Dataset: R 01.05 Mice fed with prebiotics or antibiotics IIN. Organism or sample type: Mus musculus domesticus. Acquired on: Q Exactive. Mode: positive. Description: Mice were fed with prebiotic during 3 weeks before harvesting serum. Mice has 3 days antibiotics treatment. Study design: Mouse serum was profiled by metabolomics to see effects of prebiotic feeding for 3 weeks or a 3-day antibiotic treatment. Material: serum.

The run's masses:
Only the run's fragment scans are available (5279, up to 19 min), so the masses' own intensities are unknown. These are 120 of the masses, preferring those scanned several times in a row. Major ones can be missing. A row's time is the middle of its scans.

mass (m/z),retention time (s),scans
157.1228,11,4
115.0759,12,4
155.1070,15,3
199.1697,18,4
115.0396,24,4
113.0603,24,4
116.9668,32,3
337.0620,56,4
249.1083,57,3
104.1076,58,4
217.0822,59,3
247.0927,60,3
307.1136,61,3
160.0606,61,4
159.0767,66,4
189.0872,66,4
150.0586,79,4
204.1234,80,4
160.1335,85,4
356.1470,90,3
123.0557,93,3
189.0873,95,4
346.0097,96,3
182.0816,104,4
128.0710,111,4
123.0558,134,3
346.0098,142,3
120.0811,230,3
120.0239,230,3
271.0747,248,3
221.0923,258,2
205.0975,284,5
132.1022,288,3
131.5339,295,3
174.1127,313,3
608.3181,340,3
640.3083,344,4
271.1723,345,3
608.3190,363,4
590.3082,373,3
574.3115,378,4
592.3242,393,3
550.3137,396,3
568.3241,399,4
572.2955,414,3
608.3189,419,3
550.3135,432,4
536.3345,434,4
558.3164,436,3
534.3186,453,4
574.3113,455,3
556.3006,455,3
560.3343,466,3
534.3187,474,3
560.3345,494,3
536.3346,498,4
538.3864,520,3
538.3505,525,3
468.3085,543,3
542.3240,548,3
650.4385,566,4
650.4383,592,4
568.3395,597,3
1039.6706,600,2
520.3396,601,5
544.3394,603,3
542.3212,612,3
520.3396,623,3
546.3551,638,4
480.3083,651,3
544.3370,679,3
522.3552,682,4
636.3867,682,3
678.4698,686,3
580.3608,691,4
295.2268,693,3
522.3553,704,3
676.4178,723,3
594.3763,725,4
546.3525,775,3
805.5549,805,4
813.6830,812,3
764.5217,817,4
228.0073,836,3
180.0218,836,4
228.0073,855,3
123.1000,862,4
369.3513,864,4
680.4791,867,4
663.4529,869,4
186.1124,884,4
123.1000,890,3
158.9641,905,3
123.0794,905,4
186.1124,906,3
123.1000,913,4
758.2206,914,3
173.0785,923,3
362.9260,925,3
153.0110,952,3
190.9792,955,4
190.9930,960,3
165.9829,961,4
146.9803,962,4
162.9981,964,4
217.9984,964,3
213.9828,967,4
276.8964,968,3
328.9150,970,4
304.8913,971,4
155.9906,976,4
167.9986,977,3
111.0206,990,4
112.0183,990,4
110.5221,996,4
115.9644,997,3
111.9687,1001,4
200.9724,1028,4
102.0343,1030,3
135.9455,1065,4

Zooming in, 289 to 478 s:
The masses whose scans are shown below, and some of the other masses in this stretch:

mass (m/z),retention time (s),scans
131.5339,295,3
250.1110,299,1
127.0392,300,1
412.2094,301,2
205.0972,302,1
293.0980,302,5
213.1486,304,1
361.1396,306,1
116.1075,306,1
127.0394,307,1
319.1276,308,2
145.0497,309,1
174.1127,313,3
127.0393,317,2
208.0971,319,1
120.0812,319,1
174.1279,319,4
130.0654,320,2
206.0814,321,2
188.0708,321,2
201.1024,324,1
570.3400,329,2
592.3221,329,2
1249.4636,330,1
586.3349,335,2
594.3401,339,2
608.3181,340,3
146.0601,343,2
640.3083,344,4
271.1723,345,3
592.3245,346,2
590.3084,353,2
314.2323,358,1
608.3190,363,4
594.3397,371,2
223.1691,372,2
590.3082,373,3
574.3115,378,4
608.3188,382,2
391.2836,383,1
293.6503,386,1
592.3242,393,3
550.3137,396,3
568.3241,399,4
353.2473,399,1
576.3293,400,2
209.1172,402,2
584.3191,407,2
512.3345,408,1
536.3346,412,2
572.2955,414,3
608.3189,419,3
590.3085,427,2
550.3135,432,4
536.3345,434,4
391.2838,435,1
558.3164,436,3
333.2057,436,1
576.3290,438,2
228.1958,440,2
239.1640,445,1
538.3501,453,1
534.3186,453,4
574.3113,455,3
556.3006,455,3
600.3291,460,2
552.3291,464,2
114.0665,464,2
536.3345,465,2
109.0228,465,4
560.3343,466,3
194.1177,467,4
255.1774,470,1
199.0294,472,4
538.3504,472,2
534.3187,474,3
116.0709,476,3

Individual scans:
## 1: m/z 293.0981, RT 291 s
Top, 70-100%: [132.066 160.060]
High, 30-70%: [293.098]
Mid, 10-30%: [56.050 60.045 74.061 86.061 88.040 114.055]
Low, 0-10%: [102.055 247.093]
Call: Neutral formula C10H16N2O8 ([M+H]+); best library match EDTA, SMILES O=C(O)CN(CCN(CC(=O)O)CC(=O)O)CC(=O)O. (Carboxylic acids and derivatives).
Peaks:
- 293.098 C10H17N2O8+ precursor
- 247.093 C9H15N2O6+ (loss of CH2O2)
- 160.060 C6H10NO4+
- 132.066 C5H10NO3+
- 114.055 C5H8NO2+
- 102.055 C4H8NO2+
- 88.040 C3H6NO2+
- 86.061 C4H8NO+
- 74.061 C3H8NO+
- 60.045 C2H6NO+
- 56.050 C3H6N+

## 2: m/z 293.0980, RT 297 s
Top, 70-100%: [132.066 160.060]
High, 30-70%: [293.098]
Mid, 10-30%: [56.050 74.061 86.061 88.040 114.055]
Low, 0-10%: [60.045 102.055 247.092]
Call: EDTA, C10H16N2O8, [M+H]+, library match (level 2). SMILES C(=O)(O)CN(CCN(CC(=O)O)CC(=O)O)CC(=O)O. Class: Organic acids and derivatives / Carboxylic acids and derivatives.
Peaks:
- 293.098 C10H17N2O8+ precursor
- 247.092 C9H15N2O6+ (loss of CH2O2)
- 160.060 C6H10NO4+
- 132.066 C5H10NO3+
- 114.055 C5H8NO2+
- 102.055 C4H8NO2+
- 88.040 C3H6NO2+
- 86.061 C4H8NO+
- 74.061 C3H8NO+
- 60.045 C2H6NO+
- 56.050 C3H6N+

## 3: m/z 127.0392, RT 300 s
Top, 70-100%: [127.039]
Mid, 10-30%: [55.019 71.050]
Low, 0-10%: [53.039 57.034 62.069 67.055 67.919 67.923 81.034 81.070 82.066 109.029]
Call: The ion is C6H7O3+. Likely class: Pyrans.
Peaks:
- 127.039 C6H7O3+ precursor
- 109.029 C6H5O2+ (loss of H2O)
- 81.034 C5H5O+ (loss of CH2O2)
- 71.050 C4H7O+ (loss of C2O2)
- 57.034 C3H5O+ (loss of C3H2O2)
- 55.019 C3H3O+ (loss of C3H4O2)
- 53.039 C4H5+ (loss of C2H2O3)

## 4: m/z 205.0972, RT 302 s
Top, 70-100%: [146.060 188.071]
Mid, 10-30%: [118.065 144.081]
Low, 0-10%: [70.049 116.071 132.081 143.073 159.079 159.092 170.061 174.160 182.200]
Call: Putatively Tryptophan (C11H12N2O2, [M+H]+): [nH]1cc(CC(N)C(=O)O)c2ccccc12 Alternative with the same formula: O=C(O)CNCc1c[nH]c2ccccc12. Compound class: Organoheterocyclic compounds > Indoles and derivatives.
Peaks:
- 188.071 C11H10NO2+ (loss of NH3)
- 170.061 C11H8NO+ (loss of H2O + NH3)
- 159.092 C10H11N2+ (loss of CH2O2)
- 146.060 C9H8NO+ (loss of C2H5NO)
- 144.081 C10H10N+ (loss of CH3NO2)
- 132.081 C9H10N+ (loss of C2H3NO2)
- 118.065 C8H8N+ (loss of C3H5NO2)

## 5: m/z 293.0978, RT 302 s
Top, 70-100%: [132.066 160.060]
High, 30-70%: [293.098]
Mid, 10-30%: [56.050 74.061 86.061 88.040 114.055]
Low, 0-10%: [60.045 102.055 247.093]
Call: [M+H]+, C10H16N2O8, O=C(O)CN(CCN(CC(=O)O)CC(=O)O)CC(=O)O, EDTA [level 2]. Belongs to Organic acids and derivatives / Carboxylic acids and derivatives.
Peaks:
- 293.098 C10H17N2O8+ precursor
- 247.093 C9H15N2O6+ (loss of CH2O2)
- 160.060 C6H10NO4+
- 132.066 C5H10NO3+
- 114.055 C5H8NO2+
- 102.055 C4H8NO2+
- 88.040 C3H6NO2+
- 86.061 C4H8NO+
- 74.061 C3H8NO+
- 60.045 C2H6NO+
- 56.050 C3H6N+

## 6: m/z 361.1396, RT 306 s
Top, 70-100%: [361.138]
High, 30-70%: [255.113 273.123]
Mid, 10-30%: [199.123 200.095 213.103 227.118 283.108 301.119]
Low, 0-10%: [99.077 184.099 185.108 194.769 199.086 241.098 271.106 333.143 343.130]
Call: Mass differences fit H2O to 343.130, C2H4O2 to 301.119, C6H8O6 to 185.108. Ranked ion formulas (unconfirmed): C18H21N2O6+ 0.89. If right, neutral C18H20N2O6, [M+H]+. Assuming C18H21N2O6+: assigned ions: 343.130 C18H19N2O5+, 301.119 C16H17N2O4+, 283.108 C16H15N2O3+, 255.113 C15H15N2O2+, 241.098 C14H13N2O2+, 213.103 C13H13N2O+, 199.123 C13H15N2+, 185.108 C12H13N2+.

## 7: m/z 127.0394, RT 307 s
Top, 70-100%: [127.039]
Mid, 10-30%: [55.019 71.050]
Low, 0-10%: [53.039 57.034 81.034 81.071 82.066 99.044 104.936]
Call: The ion is C6H7O3+. Likely class: Pyrans.
Peaks:
- 127.039 C6H7O3+ precursor
- 99.044 C5H7O2+ (loss of CO)
- 81.034 C5H5O+ (loss of CH2O2)
- 71.050 C4H7O+ (loss of C2O2)
- 57.034 C3H5O+ (loss of C3H2O2)
- 55.019 C3H3O+ (loss of C3H4O2)
- 53.039 C4H5+ (loss of C2H2O3)

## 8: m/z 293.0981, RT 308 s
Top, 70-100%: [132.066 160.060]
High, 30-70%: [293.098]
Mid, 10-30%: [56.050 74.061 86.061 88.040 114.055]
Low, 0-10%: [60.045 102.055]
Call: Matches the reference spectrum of EDTA. Formula C10H16N2O8, ion [M+H]+, structure O=C(O)CN(CCN(CC(=O)O)CC(=O)O)CC(=O)O. Belongs to Organic acids and derivatives > Carboxylic acids and derivatives.
Peaks:
- 293.098 C10H17N2O8+ precursor
- 160.060 C6H10NO4+
- 132.066 C5H10NO3+
- 114.055 C5H8NO2+
- 102.055 C4H8NO2+
- 88.040 C3H6NO2+
- 86.061 C4H8NO+
- 74.061 C3H8NO+
- 60.045 C2H6NO+
- 56.050 C3H6N+

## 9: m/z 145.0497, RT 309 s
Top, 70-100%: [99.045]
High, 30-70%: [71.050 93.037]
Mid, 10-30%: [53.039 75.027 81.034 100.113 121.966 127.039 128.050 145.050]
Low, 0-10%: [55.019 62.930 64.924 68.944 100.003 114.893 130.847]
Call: The ion is C6H9O4+. Another ion of the same compound would help confirm this.
Peaks:
- 145.050 C6H9O4+ precursor
- 127.039 C6H7O3+ (loss of H2O)
- 99.045 C5H7O2+ (loss of CH2O2)
- 81.034 C5H5O+ (loss of CH2O2 + H2O)
- 71.050 C4H7O+ (loss of C2H2O3)
- 55.019 C3H3O+ (loss of C3H6O3)
- 53.039 C4H5+ (loss of C2H4O4)

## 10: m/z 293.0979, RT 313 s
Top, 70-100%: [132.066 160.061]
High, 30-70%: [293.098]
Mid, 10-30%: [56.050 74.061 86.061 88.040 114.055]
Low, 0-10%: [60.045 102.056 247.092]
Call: [M+H]+, C10H16N2O8, O=C(O)CN(CCN(CC(=O)O)CC(=O)O)CC(=O)O, EDTA [level 2]. Belongs to Carboxylic acids and derivatives.
Peaks:
- 293.098 C10H17N2O8+ precursor
- 247.092 C9H15N2O6+ (loss of CH2O2)
- 160.061 C6H10NO4+
- 132.066 C5H10NO3+
- 114.055 C5H8NO2+
- 102.056 C4H8NO2+
- 88.040 C3H6NO2+
- 86.061 C4H8NO+
- 74.061 C3H8NO+
- 60.045 C2H6NO+
- 56.050 C3H6N+

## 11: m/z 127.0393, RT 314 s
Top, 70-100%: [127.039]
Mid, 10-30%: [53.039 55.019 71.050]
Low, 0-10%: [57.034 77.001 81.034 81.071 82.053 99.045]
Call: The ion is C6H7O3+. Likely class: Pyrans.
Peaks:
- 127.039 C6H7O3+ precursor
- 99.045 C5H7O2+ (loss of CO)
- 81.034 C5H5O+ (loss of CH2O2)
- 71.050 C4H7O+ (loss of C2O2)
- 57.034 C3H5O+ (loss of C3H2O2)
- 55.019 C3H3O+ (loss of C3H4O2)
- 53.039 C4H5+ (loss of C2H2O3)

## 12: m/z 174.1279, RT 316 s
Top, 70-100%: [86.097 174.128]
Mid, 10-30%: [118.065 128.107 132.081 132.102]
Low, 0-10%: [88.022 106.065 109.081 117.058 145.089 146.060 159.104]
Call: The ion is C12H16N+.
Peaks:
- 174.128 C12H16N+ precursor
- 132.081 C9H10N+ (loss of C3H6)
- 118.065 C8H8N+ (loss of C4H8)
- 86.097 C5H12N+ (loss of C7H4)
Chance of each structure for C12H15N [M+H]+:
- 0.35 2,2,4-Trimethyl-1,2-dihydroquinoline, CC1=CC(C)(C)Nc2ccccc21
- 0.65 other

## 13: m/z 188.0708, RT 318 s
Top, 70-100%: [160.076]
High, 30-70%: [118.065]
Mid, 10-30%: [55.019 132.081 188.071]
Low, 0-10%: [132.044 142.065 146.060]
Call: The ion is C11H10NO2+.
Peaks:
- 188.071 C11H10NO2+ precursor
- 160.076 C10H10NO+ (loss of CO)
- 132.081 C9H10N+ (loss of C2O2)
- 132.044 C8H6NO+ (loss of C3H4O)
- 118.065 C8H8N+ (loss of C3H2O2)
- 55.019 C3H3O+

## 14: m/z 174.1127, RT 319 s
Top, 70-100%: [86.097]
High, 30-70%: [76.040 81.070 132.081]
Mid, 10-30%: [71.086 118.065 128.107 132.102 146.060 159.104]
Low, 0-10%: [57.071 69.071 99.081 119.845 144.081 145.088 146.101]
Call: Ion C8H16NO3+, likely [M+H]+ of C8H15NO3; structure open. Likely class: Carboxylic acids and derivatives.
Peaks:
- 132.102 C6H14NO2+ (loss of C2H2O)
- 128.107 C7H14NO+ (loss of CH2O2)
- 99.081 C6H11O+ (loss of C2H5NO2)
- 86.097 C5H12N+ (loss of C3H4O3)
- 81.070 C6H9+ (loss of C2H7NO3)
- 76.040 C2H6NO2+ (loss of C6H10O)
- 71.086 C5H11+
- 69.071 C5H9+
- 57.071 C4H9+

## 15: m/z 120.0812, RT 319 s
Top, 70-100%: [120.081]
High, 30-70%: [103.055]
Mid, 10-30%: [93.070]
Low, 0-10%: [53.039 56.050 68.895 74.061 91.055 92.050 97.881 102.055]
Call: The ion is C8H10N+.
Peaks:
- 120.081 C8H10N+ precursor
- 103.055 C8H7+ (loss of NH3)
- 93.070 C7H9+ (loss of HCN)
- 92.050 C6H6N+ (loss of C2H4)
- 91.055 C7H7+ (loss of CH3N)
- 56.050 C3H6N+ (loss of C5H4)
- 53.039 C4H5+ (loss of C4H5N)

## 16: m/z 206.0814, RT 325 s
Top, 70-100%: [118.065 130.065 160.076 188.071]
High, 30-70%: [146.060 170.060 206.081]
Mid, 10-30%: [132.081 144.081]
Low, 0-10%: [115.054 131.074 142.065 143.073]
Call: Putatively Indolelactic acid (C11H11NO3, [M+H]+): O=C(O)C(O)Cc1c[nH]c2ccccc12. Class: Organoheterocyclic compounds > Indoles and derivatives.
Peaks:
- 206.081 C11H12NO3+ precursor
- 188.071 C11H10NO2+ (loss of H2O)
- 170.060 C11H8NO+ (loss of 2 H2O)
- 160.076 C10H10NO+ (loss of CH2O2)
- 146.060 C9H8NO+ (loss of C2H4O2)
- 144.081 C10H10N+ (loss of CH2O3)
- 142.065 C10H8N+ (loss of CH2O2 + H2O)
- 132.081 C9H10N+ (loss of C2H2O3)
- 130.065 C9H8N+ indolylmethyl (quinolinium)
- 118.065 C8H8N+ (loss of C3H4O3)
- 115.054 C9H7+ (loss of C2H5NO3)

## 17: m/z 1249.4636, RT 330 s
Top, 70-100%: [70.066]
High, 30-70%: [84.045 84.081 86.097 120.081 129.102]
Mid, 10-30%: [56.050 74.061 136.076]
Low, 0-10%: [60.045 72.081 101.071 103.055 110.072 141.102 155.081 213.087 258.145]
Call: Unknown.

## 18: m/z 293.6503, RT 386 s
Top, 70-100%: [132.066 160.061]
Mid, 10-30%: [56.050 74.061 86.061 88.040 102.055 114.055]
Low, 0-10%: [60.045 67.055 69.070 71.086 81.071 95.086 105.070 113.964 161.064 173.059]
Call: No confident match or formula.

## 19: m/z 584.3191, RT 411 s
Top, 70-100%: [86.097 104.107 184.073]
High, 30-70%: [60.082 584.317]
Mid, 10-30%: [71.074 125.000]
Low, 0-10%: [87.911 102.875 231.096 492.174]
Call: Ranked ion formulas (unconfirmed): C31H47NNaO8+ 0.42.

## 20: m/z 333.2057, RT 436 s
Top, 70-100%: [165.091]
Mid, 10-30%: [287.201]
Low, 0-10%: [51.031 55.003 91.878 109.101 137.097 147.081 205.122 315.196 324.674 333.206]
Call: [M+H]+ of C20H28O4; a weak lead is Carnosic acid, CC(C)c1cc2c(c(O)c1O)C1(C(=O)O)CCCC(C)(C)C1CC2 or something close to it.
Peaks:
- 333.206 C20H29O4+ precursor
- 315.196 C20H27O3+ (loss of H2O)
- 287.201 C19H27O2+ (loss of CH2O2)
- 205.122 C13H17O2+
- 165.091 C10H13O2+
- 147.081 C10H11O+
- 137.097 C9H13O+
- 109.101 C8H13+
Chance of each structure for C20H28O4 [M+H]+:
- 0.47 Carnosic acid, CC(C)c1cc2c(c(O)c1O)C1(C(=O)O)CCCC(C)(C)C1CC2
- 0.03 CC(=CCCC1(C)CCc2c(C)c(O)c(C)c(C)c2O1)CC(=O)O (in silico)
- 0.50 other

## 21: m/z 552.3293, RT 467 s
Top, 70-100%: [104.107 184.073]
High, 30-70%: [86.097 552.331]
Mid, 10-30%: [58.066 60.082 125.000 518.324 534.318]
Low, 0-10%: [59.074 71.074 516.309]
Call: Tentatively the lipid LPC 18:2;O2 (C26H50NO9P, [M+H]+).
Peaks:
- 552.331 C26H51NO9P+ precursor
- 184.073 C5H15NO4P+
- 125.000 C2H6O4P+
- 104.107 C5H14NO+
- 86.097 C5H12N+
- 60.082 C3H10N+
- 58.066 C3H8N+

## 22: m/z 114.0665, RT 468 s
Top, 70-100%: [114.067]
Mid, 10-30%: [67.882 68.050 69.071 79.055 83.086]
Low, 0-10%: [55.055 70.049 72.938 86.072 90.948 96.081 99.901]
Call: The ion is C4H8N3O+.

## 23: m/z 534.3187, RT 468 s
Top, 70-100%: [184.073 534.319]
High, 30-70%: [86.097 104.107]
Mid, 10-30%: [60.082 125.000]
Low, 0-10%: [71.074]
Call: Probably PC 18:2, C26H48NO8P, as [M+H]+.
Peaks:
- 534.319 C26H49NO8P+ precursor
- 184.073 C5H15NO4P+
- 125.000 C2H6O4P+
- 104.107 C5H14NO+
- 86.097 C5H12N+
- 60.082 C3H10N+

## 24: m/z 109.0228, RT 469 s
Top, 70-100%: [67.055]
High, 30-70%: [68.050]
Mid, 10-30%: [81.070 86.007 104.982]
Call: No annotation.

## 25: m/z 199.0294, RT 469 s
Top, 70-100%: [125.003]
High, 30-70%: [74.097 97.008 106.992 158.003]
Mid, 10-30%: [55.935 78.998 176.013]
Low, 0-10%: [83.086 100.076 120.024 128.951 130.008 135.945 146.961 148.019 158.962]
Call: No annotation.

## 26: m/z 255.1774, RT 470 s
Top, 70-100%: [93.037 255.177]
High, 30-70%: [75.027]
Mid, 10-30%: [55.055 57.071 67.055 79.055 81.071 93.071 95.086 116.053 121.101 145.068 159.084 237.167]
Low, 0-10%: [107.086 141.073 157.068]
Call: Ranked ion formulas (unconfirmed): C15H27OS+ 0.70. Assuming C15H27OS+: peaks explained: 159.084 C8H15OS+, 121.101 C9H13+, 107.086 C8H11+, 95.086 C7H11+, 93.071 C7H9+, 93.037 C3H9OS+, 81.071 C6H9+, 79.055 C6H7+, 75.027 C3H7S+, 67.055 C5H7+, 57.071 C4H9+, 55.055 C4H7+.

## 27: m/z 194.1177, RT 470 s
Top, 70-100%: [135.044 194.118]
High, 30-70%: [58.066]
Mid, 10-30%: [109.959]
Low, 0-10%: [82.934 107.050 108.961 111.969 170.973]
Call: [M]+ of C11H16NO2; best candidate, uncertain: (4-carboxyphenyl)methyl-trimethylazanium, C[N+](C)(C)Cc1ccc(C(=O)O)cc1.
Peaks:
- 194.118 C11H16NO2+ precursor
- 135.044 C8H7O2+ (loss of C3H9N)
- 107.050 C7H7O+ (loss of C4H9NO)
- 58.066 C3H8N+
Chance of each structure for C11H16NO2 [M]+:
- 0.57 (4-carboxyphenyl)methyl-trimethylazanium, C[N+](C)(C)Cc1ccc(C(=O)O)cc1
- 0.06 (3-carboxyphenyl)methyl-trimethylazanium, C[N+](C)(C)Cc1cccc(C(=O)O)c1
- 0.37 other

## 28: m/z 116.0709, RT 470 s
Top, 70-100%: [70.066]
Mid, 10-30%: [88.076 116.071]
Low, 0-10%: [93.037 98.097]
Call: [M+H]+ of C5H9NO2, probably Proline, O=C(O)C1CCCN1.
Peaks:
- 116.071 C5H10NO2+ precursor
- 88.076 C4H10NO+ (loss of CO)
- 70.066 C4H8N+ pyrrolinium (proline/pyrrolidine immonium)
Chance of each structure for C5H9NO2 [M+H]+:
- 0.72 Proline, O=C(O)C1CCCN1
- 0.28 other

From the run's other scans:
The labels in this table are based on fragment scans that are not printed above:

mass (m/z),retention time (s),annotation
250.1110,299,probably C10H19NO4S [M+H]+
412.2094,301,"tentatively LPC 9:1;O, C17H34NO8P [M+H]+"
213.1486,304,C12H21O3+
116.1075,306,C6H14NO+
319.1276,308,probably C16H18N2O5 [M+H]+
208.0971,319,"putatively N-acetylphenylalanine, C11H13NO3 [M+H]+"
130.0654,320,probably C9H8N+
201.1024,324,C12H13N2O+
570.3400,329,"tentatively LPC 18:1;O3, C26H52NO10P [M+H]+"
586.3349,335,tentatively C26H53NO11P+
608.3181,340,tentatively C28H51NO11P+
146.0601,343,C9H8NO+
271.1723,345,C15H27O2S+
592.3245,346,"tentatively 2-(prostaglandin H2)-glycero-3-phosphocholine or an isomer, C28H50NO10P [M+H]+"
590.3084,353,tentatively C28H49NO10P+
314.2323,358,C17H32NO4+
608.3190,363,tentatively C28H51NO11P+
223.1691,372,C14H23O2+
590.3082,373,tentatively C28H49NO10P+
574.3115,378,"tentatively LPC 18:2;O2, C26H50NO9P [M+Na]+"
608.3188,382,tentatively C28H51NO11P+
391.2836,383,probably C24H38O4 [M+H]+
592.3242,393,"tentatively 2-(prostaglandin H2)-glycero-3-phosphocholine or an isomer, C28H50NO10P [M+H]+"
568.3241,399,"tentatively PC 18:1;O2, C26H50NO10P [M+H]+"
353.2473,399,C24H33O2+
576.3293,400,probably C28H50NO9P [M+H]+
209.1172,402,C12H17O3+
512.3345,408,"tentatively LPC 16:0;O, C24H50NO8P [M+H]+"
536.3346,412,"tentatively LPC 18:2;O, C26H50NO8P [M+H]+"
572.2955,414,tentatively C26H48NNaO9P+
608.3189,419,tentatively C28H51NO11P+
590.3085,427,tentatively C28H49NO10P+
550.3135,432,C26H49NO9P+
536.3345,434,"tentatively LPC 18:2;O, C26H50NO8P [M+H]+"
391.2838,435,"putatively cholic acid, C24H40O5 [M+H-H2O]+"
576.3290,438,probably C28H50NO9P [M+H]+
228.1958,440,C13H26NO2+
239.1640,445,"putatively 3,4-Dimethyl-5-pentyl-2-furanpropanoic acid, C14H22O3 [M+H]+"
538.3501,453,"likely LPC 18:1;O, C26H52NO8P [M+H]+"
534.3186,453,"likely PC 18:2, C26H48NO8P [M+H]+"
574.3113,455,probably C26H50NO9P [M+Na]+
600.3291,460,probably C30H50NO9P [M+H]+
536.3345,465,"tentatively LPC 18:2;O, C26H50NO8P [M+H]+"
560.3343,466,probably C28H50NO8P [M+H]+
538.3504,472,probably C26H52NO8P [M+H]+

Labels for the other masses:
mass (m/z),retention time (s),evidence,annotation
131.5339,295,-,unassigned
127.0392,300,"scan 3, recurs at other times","C6H7O3+ (perhaps background, or a peak's tail)"
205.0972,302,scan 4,"putatively Tryptophan or an isomer, C11H12N2O2 [M+H]+"
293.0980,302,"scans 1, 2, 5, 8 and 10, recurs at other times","putatively EDTA, C10H16N2O8 [M+H]+, usually a lab contaminant (perhaps background, or a peak's tail)"
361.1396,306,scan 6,unassigned
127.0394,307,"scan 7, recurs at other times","C6H7O3+ (perhaps background, or a peak's tail)"
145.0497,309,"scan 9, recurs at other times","probably C6H9O4+ (perhaps background, or a peak's tail)"
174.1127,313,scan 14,probably C8H15NO3 [M+H]+
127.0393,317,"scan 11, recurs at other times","C6H7O3+ (perhaps background, or a peak's tail)"
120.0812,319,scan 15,C8H10N+
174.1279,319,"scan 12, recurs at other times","C12H16N+ (perhaps background, or a peak's tail)"
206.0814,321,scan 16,"putatively Indolelactic acid, C11H11NO3 [M+H]+"
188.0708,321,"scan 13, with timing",probably [M+H-H2O]+ of the molecule that gives 206.0814 (putatively Indolelactic acid)
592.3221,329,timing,probably [M+Na]+ of the molecule that gives 570.3400 (tentatively LPC 18:1;O3)
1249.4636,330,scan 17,unassigned
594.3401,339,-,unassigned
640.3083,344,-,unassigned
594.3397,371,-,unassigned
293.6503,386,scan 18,unassigned
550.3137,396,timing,probably [M+H-H2O]+ of the molecule that gives 568.3241 (tentatively PC 18:1;O2)
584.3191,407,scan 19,unassigned
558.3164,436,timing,probably [M+Na]+ of the molecule that gives 536.3345 (tentatively LPC 18:2;O)
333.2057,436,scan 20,"tentatively Carnosic acid or an isomer, C20H28O4 [M+H]+"
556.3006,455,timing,probably [M+Na]+ of the molecule that gives 534.3186 (likely PC 18:2)
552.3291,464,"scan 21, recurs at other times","tentatively LPC 18:2;O2, C26H50NO9P [M+H]+ (perhaps background, or a peak's tail)"
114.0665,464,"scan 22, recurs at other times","probably C4H8N3O+ (perhaps background, or a peak's tail)"
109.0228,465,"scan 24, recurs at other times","unassigned (perhaps background, or a peak's tail)"
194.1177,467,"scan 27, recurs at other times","tentatively (4-carboxyphenyl)methyl-trimethylazanium, C11H16NO2 [M]+, usually a lab contaminant (perhaps background, or a peak's tail)"
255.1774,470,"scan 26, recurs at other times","unassigned (perhaps background, or a peak's tail)"
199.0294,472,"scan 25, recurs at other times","unassigned (perhaps background, or a peak's tail)"
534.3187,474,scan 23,"likely PC 18:2, C26H48NO8P [M+H]+"
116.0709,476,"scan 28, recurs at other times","likely Proline, C5H9NO2 [M+H]+ (perhaps background, or a peak's tail)"

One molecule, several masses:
- At 321 s, 2 masses probably come from one molecule, putatively Indolelactic acid (C11H11NO3): 206.0814 [M+H]+ and 188.0708 [M+H-H2O]+.
- At 329 s, 2 masses probably come from one molecule, tentatively LPC 18:1;O3 (C26H52NO10P): 570.3400 [M+H]+ and 592.3221 [M+Na]+.
- At 399 s, 2 masses probably come from one molecule, tentatively PC 18:1;O2 (C26H50NO10P): 568.3241 [M+H]+ and 550.3137 [M+H-H2O]+.
- At 434 s, 2 masses probably come from one molecule, tentatively LPC 18:2;O (C26H50NO8P): 536.3345 [M+H]+ and 558.3164 [M+Na]+.
- At 453 s, 2 masses probably come from one molecule, likely PC 18:2 (C26H48NO8P): 534.3186 [M+H]+ and 556.3006 [M+Na]+.